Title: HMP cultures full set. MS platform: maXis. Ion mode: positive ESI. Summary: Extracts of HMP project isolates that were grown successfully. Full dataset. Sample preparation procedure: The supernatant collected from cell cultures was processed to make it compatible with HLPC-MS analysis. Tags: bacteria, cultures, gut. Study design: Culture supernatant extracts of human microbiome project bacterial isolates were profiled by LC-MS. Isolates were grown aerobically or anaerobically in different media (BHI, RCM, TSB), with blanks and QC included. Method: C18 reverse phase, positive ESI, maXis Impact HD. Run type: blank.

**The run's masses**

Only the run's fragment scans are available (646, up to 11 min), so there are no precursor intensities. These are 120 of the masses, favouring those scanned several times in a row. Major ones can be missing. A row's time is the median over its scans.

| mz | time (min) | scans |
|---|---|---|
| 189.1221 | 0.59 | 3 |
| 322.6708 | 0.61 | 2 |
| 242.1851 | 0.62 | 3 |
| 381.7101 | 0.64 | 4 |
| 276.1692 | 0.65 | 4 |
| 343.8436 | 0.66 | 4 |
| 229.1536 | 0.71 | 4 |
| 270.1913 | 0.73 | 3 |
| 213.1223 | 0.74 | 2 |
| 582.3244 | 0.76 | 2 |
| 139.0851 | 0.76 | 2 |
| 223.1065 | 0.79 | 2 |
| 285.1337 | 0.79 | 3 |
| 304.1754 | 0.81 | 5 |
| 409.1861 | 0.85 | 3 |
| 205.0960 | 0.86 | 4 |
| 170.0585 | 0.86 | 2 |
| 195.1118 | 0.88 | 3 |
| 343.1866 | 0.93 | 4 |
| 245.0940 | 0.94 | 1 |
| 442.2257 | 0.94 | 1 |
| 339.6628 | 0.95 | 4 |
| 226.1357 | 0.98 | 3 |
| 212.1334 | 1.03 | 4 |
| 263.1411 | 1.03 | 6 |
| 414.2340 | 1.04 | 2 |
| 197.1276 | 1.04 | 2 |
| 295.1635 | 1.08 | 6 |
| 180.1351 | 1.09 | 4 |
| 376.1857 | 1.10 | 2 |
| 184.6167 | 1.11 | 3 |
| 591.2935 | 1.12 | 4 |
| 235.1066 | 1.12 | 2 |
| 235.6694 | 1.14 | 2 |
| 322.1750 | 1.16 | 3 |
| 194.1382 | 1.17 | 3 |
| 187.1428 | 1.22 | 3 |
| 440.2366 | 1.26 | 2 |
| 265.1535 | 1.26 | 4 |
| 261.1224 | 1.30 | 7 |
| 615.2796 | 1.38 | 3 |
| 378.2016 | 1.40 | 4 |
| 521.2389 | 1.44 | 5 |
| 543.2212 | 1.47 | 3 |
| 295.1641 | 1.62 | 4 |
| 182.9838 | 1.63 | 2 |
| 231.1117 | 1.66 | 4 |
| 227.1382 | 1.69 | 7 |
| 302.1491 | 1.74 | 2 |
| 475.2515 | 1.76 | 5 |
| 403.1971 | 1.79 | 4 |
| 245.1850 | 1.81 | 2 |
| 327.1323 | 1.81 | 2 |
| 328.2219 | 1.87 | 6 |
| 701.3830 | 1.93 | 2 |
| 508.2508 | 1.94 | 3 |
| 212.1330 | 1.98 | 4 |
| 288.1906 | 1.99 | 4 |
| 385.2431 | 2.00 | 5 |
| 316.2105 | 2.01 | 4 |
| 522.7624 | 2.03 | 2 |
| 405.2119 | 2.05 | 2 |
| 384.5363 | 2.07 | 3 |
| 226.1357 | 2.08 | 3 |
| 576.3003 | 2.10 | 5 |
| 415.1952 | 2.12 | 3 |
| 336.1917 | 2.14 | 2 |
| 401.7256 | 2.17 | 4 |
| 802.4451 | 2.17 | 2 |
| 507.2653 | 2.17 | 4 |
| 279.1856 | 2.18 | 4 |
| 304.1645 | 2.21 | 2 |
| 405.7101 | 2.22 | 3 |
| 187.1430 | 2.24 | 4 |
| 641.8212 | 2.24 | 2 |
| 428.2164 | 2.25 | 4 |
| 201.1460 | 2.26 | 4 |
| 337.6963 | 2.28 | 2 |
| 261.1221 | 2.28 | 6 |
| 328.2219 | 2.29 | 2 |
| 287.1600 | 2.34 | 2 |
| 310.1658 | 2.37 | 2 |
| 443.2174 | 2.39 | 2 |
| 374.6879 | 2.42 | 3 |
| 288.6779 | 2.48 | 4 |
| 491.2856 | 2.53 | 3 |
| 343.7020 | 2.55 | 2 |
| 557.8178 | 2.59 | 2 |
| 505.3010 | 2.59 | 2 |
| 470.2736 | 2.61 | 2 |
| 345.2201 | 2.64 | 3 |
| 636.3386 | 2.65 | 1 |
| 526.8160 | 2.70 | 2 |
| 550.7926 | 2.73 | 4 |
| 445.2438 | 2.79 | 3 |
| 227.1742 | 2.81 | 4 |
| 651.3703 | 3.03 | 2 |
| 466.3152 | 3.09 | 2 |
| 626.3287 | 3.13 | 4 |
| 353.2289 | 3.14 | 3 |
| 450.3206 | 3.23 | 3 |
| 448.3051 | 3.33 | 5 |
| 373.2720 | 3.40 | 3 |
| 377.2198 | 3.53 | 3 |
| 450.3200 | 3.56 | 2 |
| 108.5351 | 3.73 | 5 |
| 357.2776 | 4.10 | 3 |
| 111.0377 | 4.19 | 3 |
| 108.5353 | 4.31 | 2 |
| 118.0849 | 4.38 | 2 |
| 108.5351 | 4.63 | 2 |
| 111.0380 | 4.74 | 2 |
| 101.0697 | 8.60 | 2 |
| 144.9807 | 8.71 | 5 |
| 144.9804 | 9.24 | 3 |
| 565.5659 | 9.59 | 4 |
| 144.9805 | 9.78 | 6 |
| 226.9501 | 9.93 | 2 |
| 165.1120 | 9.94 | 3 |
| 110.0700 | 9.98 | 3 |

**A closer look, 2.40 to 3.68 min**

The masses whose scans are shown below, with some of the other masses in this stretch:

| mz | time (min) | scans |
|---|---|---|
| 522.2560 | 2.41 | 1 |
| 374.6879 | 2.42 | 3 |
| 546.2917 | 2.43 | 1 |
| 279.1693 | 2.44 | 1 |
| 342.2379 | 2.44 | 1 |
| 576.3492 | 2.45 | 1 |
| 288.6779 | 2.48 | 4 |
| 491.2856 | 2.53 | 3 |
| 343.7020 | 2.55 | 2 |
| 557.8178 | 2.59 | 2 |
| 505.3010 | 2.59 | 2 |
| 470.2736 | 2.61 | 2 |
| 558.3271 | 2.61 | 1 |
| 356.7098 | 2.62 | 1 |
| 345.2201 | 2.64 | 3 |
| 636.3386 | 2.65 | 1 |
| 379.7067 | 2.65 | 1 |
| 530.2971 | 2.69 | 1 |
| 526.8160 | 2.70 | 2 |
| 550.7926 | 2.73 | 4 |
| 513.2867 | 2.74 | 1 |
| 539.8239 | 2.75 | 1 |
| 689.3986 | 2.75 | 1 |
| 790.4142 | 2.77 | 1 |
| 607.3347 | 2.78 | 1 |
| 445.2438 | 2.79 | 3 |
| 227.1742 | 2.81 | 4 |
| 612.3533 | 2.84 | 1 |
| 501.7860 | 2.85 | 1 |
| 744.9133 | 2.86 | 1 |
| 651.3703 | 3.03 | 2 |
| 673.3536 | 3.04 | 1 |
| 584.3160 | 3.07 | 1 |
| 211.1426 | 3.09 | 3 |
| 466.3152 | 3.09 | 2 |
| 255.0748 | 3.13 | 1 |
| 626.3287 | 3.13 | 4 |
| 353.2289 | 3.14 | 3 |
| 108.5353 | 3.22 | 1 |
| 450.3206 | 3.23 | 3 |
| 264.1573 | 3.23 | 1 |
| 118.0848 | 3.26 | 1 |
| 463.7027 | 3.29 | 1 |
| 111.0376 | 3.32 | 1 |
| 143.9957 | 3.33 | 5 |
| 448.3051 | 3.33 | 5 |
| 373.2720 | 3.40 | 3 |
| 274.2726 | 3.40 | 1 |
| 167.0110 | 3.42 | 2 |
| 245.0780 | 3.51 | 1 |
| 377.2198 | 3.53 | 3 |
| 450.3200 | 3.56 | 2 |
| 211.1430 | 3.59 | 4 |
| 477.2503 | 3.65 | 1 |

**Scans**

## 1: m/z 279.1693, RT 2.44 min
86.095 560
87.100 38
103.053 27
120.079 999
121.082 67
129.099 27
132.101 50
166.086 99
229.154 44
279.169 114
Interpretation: Tentatively H-Phe-Leu-OH, CC(C)CC(NC(=O)C(N)Cc1ccccc1)C(=O)O or a related isomer (C15H22N2O3, [M+H]+). Estimated probability 0.55.
Peak formulas, by exact mass: 86.095 = C5H12N+ (loss of C10H11NO3); 120.079 = C8H10N+ (loss of C7H13NO3); 132.101 = C6H14NO2+ (loss of C9H9NO); 166.086 = C9H12NO2+ (loss of C6H11NO); 229.154 = C11H21N2O3+ (loss of C4H2); 279.169 = C15H23N2O3+ (precursor)

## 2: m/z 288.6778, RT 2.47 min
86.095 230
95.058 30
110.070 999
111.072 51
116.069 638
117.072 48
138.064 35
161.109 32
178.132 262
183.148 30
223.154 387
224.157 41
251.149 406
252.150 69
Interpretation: By mass alone: 86.095 C5H12N+. Often a marker: 86.095 (leucine or isoleucine immonium); isomers are possible.

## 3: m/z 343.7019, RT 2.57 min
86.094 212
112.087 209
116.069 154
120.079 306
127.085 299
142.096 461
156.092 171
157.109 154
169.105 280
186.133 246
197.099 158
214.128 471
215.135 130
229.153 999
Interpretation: By mass alone: 120.079 C8H10N+, 116.069 C5H10NO2+. Often a marker: 120.079 (phenylalanine immonium); isomers are possible.

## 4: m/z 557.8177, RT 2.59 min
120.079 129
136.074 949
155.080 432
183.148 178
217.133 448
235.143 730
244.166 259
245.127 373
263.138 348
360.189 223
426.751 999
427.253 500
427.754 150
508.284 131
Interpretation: By mass alone: 120.079 C8H10N+.

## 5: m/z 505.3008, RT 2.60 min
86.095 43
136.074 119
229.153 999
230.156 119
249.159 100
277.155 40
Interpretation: Tentatively CCC(C)C(NC(=O)C1CCCN1C(=O)C(NC(=O)C(N)Cc1ccc(O)cc1)C(C)CC)C(=O)O or a related isomer (C26H40N4O6, [M+H]+). Estimated probability 0.53. Likely class: Polypeptides.
Possible structures for C26H40N4O6 [M+H]+ (probability): 0.38 CCC(C)C(NC(=O)C1CCCN1C(=O)C(NC(=O)C(N)Cc1ccc(O)cc1)C(C)CC)C(=O)O; 0.03 CCC(C)C(NC(=O)C1CCCN1C(=O)C(CC(C)C)NC(=O)C(N)Cc1ccc(O)cc1)C(=O)O (in silico); 0.03 CCC(C)C(NC(=O)C(N)Cc1ccc(O)cc1)C(=O)N1CCCC1C(=O)NC(CC(C)C)C(=O)O (in silico); 0.56 not listed
Peak formulas, by exact mass: 86.095 = C5H12N+; 136.074 = C8H10NO+; 229.153 = C11H21N2O3+; 277.155 = C20H21O+

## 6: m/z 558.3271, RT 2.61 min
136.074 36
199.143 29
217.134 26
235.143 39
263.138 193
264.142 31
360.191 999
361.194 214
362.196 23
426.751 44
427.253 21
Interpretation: Likely CC(C)C(N)C(=O)NC(C(=O)N1CCCC1C(=O)N1CCCC1C(=O)NC(Cc1ccccc1)C(=O)O)C(C)C or a close isomer (C29H43N5O6, [M+H]+). Estimated probability 0.77.
Peak formulas, by exact mass: 263.138 = C14H19N2O3+; 360.191 = C19H26N3O4+ (loss of C10H18N2O2)

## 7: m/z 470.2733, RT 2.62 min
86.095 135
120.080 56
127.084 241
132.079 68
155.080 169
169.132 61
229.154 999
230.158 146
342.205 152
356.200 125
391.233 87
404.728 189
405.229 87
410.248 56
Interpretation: By mass alone: 120.080 C8H10N+, 86.095 C5H12N+.

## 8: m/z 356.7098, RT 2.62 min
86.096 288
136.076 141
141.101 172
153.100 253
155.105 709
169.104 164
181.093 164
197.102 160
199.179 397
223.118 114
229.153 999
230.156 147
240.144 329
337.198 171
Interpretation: By mass alone: 86.096 C5H12N+. Often a marker: 86.096 (leucine or isoleucine immonium); isomers are possible.

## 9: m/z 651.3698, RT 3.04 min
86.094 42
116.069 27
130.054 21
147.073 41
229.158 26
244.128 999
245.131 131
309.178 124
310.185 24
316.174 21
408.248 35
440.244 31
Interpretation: Likely formula C31H50N6O9 ([M+H]+, ion C31H51N6O9+). Estimated probability 0.89.

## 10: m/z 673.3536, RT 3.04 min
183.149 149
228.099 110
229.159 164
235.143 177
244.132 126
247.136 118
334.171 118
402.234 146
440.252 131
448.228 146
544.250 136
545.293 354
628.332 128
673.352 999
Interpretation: Elutes with scan 9, and the two masses fit one molecule, C31H50N6O9, as [M+H]+ there and [M+Na]+ here. So this ion is probably C31H50N6NaO9+.
Peak formulas, by exact mass: 244.132 = C15H18NO2+; 673.352 = C31H50N6NaO9+ (precursor)

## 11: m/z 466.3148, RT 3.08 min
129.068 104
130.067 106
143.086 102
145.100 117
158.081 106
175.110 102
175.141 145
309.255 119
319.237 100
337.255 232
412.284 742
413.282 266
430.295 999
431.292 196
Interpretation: The ion is C26H44NO6+. A better scan would help confirm this.

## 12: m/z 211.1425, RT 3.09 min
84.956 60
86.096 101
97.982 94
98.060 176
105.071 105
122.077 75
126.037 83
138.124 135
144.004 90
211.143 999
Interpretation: The ion is C11H19N2O2+. A better scan would help confirm this.

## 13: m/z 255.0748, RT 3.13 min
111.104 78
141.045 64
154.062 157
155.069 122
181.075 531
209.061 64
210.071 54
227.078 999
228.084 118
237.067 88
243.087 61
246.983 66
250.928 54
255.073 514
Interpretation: Likely formula C14H10N2O3 ([M+H]+, ion C14H11N2O3+). A better scan would help confirm this. Estimated probability 0.89.
Possible structures for C14H10N2O3 [M+H]+ (probability): 0.05 O=C(O)c1cc2c([nH]c3ccccc32)c(C=CO)n1 (in silico); 0.05 9H-Pyrido(3,4-b)indole-3-carboxylic acid, 1-acetyl-, CC(=O)c1nc(C(=O)O)cc2c1[nH]c1ccccc12; 0.03 5-methyl-4-oxo-1H-1,10-phenanthroline-2-carboxylic acid, Cc1cc2cccnc2c2[nH]c(C(=O)O)cc(=O)c12; 0.87 not listed
Peak formulas, by exact mass: 181.075 = C12H9N2+ (loss of C2H2O3); 227.078 = C13H11N2O2+ (loss of CO); 255.073 = C14H11N2O3+ (precursor)

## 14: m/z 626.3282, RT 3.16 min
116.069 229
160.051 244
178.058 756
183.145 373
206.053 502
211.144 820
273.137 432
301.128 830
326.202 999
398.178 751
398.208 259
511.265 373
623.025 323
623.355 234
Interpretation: Likely formula C31H43N7O7 ([M+H]+, ion C31H44N7O7+). A better scan would help confirm this. Estimated probability 0.78.
Peak formulas, by exact mass: 116.069 = C5H10NO2+; 160.051 = C10H8O2+•; 211.144 = C11H19N2O2+; 398.178 = C20H24N5O4+

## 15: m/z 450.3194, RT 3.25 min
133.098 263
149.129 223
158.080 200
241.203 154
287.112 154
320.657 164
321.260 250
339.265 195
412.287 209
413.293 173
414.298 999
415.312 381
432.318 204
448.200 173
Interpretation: Ion formula probably C26H44NO5+.

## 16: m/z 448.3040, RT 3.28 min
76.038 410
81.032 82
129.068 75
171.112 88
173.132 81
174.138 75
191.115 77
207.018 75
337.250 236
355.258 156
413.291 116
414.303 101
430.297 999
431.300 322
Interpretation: Ion formula probably C26H42NO5+.

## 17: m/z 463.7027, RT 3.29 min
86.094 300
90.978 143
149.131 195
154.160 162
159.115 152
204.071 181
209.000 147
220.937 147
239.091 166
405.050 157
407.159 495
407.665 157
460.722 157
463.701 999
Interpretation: By mass alone: 159.115 C12H15+, 149.131 C11H17+.

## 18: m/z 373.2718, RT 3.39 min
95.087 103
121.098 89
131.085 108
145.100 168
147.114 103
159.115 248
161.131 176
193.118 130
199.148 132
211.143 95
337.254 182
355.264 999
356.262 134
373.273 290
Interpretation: The ion is C24H37O3+.

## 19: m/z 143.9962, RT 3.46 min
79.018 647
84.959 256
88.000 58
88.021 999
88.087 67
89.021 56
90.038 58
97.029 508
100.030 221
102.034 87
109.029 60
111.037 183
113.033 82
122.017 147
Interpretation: By mass alone: 97.029 C5H5O2+, 79.018 C5H3O+.

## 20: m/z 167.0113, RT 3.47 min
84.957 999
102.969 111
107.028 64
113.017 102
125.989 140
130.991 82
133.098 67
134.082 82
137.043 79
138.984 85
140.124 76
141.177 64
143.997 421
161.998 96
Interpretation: Likely inorganic or metal-containing ion. Estimated probability 0.80.

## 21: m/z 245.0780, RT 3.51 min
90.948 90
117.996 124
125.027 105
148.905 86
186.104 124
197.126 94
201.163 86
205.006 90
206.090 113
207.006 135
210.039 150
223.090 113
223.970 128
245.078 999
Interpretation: Ion formula probably C12H14NaO4+. A better scan would help confirm this.

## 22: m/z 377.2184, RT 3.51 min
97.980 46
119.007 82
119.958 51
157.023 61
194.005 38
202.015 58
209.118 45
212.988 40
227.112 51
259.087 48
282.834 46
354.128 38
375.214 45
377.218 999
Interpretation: Ion formula probably C22H30N2NaO2+. This ion alone may not settle the call.

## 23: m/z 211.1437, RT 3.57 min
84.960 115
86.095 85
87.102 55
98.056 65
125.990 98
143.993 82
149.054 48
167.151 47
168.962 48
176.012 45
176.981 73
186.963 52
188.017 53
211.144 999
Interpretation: Ion formula probably C11H19N2O2+.

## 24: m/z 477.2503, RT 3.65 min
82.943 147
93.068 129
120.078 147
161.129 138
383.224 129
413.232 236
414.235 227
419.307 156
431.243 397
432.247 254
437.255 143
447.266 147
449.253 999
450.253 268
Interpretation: Formula candidates: C25H38N2O5P+ 0.29. Losses from the precursor: CO to 449.253, CH2O2 to 431.243, CH2O2 + H2O to 413.232.

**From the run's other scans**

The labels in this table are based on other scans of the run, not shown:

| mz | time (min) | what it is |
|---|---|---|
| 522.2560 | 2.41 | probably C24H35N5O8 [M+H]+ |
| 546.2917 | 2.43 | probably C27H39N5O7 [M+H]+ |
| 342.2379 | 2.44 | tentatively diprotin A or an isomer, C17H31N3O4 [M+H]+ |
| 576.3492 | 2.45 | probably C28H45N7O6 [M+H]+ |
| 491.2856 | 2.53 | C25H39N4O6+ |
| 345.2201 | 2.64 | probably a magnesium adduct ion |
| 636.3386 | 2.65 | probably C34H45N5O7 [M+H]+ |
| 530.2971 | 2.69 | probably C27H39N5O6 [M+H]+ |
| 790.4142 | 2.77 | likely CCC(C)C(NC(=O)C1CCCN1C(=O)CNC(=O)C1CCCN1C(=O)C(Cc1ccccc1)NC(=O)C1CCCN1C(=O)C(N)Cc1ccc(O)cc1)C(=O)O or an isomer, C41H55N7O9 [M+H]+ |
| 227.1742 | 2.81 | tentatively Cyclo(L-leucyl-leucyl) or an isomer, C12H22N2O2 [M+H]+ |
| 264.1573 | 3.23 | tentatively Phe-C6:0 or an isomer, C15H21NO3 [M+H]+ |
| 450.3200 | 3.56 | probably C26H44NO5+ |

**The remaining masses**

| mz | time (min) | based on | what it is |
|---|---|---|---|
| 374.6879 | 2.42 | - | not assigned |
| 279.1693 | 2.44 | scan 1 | tentatively H-Phe-Leu-OH or an isomer, C15H22N2O3 [M+H]+ |
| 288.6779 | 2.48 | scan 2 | not assigned |
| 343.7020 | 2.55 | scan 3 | not assigned |
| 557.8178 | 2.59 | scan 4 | not assigned |
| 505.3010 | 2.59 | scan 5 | tentatively CCC(C)C(NC(=O)C1CCCN1C(=O)C(NC(=O)C(N)Cc1ccc(O)cc1)C(C)CC)C(=O)O or an isomer, C26H40N4O6 [M+H]+ |
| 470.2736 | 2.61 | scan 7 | not assigned |
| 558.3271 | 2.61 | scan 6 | likely CC(C)C(N)C(=O)NC(C(=O)N1CCCC1C(=O)N1CCCC1C(=O)NC(Cc1ccccc1)C(=O)O)C(C)C or an isomer, C29H43N5O6 [M+H]+ |
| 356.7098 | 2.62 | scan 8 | not assigned |
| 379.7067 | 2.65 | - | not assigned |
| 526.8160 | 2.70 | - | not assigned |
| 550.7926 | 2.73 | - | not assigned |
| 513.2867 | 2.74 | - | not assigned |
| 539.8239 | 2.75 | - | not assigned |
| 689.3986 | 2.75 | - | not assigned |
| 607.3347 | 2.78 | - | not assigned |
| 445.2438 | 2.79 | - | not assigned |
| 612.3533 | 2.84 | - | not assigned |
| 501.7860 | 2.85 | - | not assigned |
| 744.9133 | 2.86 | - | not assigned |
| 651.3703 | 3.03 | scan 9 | probably C31H50N6O9 [M+H]+ |
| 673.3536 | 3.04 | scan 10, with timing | probably [M+Na]+ of the molecule that gives 651.3703 (C31H50N6O9) |
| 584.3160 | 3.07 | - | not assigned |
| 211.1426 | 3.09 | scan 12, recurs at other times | probably C11H19N2O2+ (perhaps background, or a peak's tail) |
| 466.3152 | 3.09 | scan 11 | probably C26H44NO6+ |
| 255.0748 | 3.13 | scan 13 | probably C14H10N2O3 [M+H]+ |
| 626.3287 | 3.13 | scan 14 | probably C31H43N7O7 [M+H]+ |
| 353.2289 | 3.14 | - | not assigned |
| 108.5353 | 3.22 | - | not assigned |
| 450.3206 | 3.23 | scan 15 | tentatively C26H44NO5+ |
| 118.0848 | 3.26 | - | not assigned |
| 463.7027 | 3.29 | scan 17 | not assigned |
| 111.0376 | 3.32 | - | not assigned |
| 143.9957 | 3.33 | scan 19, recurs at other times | not assigned (perhaps background, or a peak's tail) |
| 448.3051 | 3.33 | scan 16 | tentatively C26H42NO5+ |
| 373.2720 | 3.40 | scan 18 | probably C24H37O3+ |
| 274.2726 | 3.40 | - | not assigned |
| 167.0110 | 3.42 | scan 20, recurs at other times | probably an inorganic or metal-containing ion (perhaps background, or a peak's tail) |
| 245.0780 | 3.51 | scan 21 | tentatively C12H14NaO4+ |
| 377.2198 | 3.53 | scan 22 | tentatively C22H30N2NaO2+ |
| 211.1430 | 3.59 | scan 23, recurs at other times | tentatively C11H19N2O2+ (perhaps background, or a peak's tail) |
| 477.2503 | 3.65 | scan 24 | not assigned |

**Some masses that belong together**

- At 3.03 min, 2 masses probably come from one molecule, C31H50N6O9: 651.3703 [M+H]+ and 673.3536 [M+Na]+.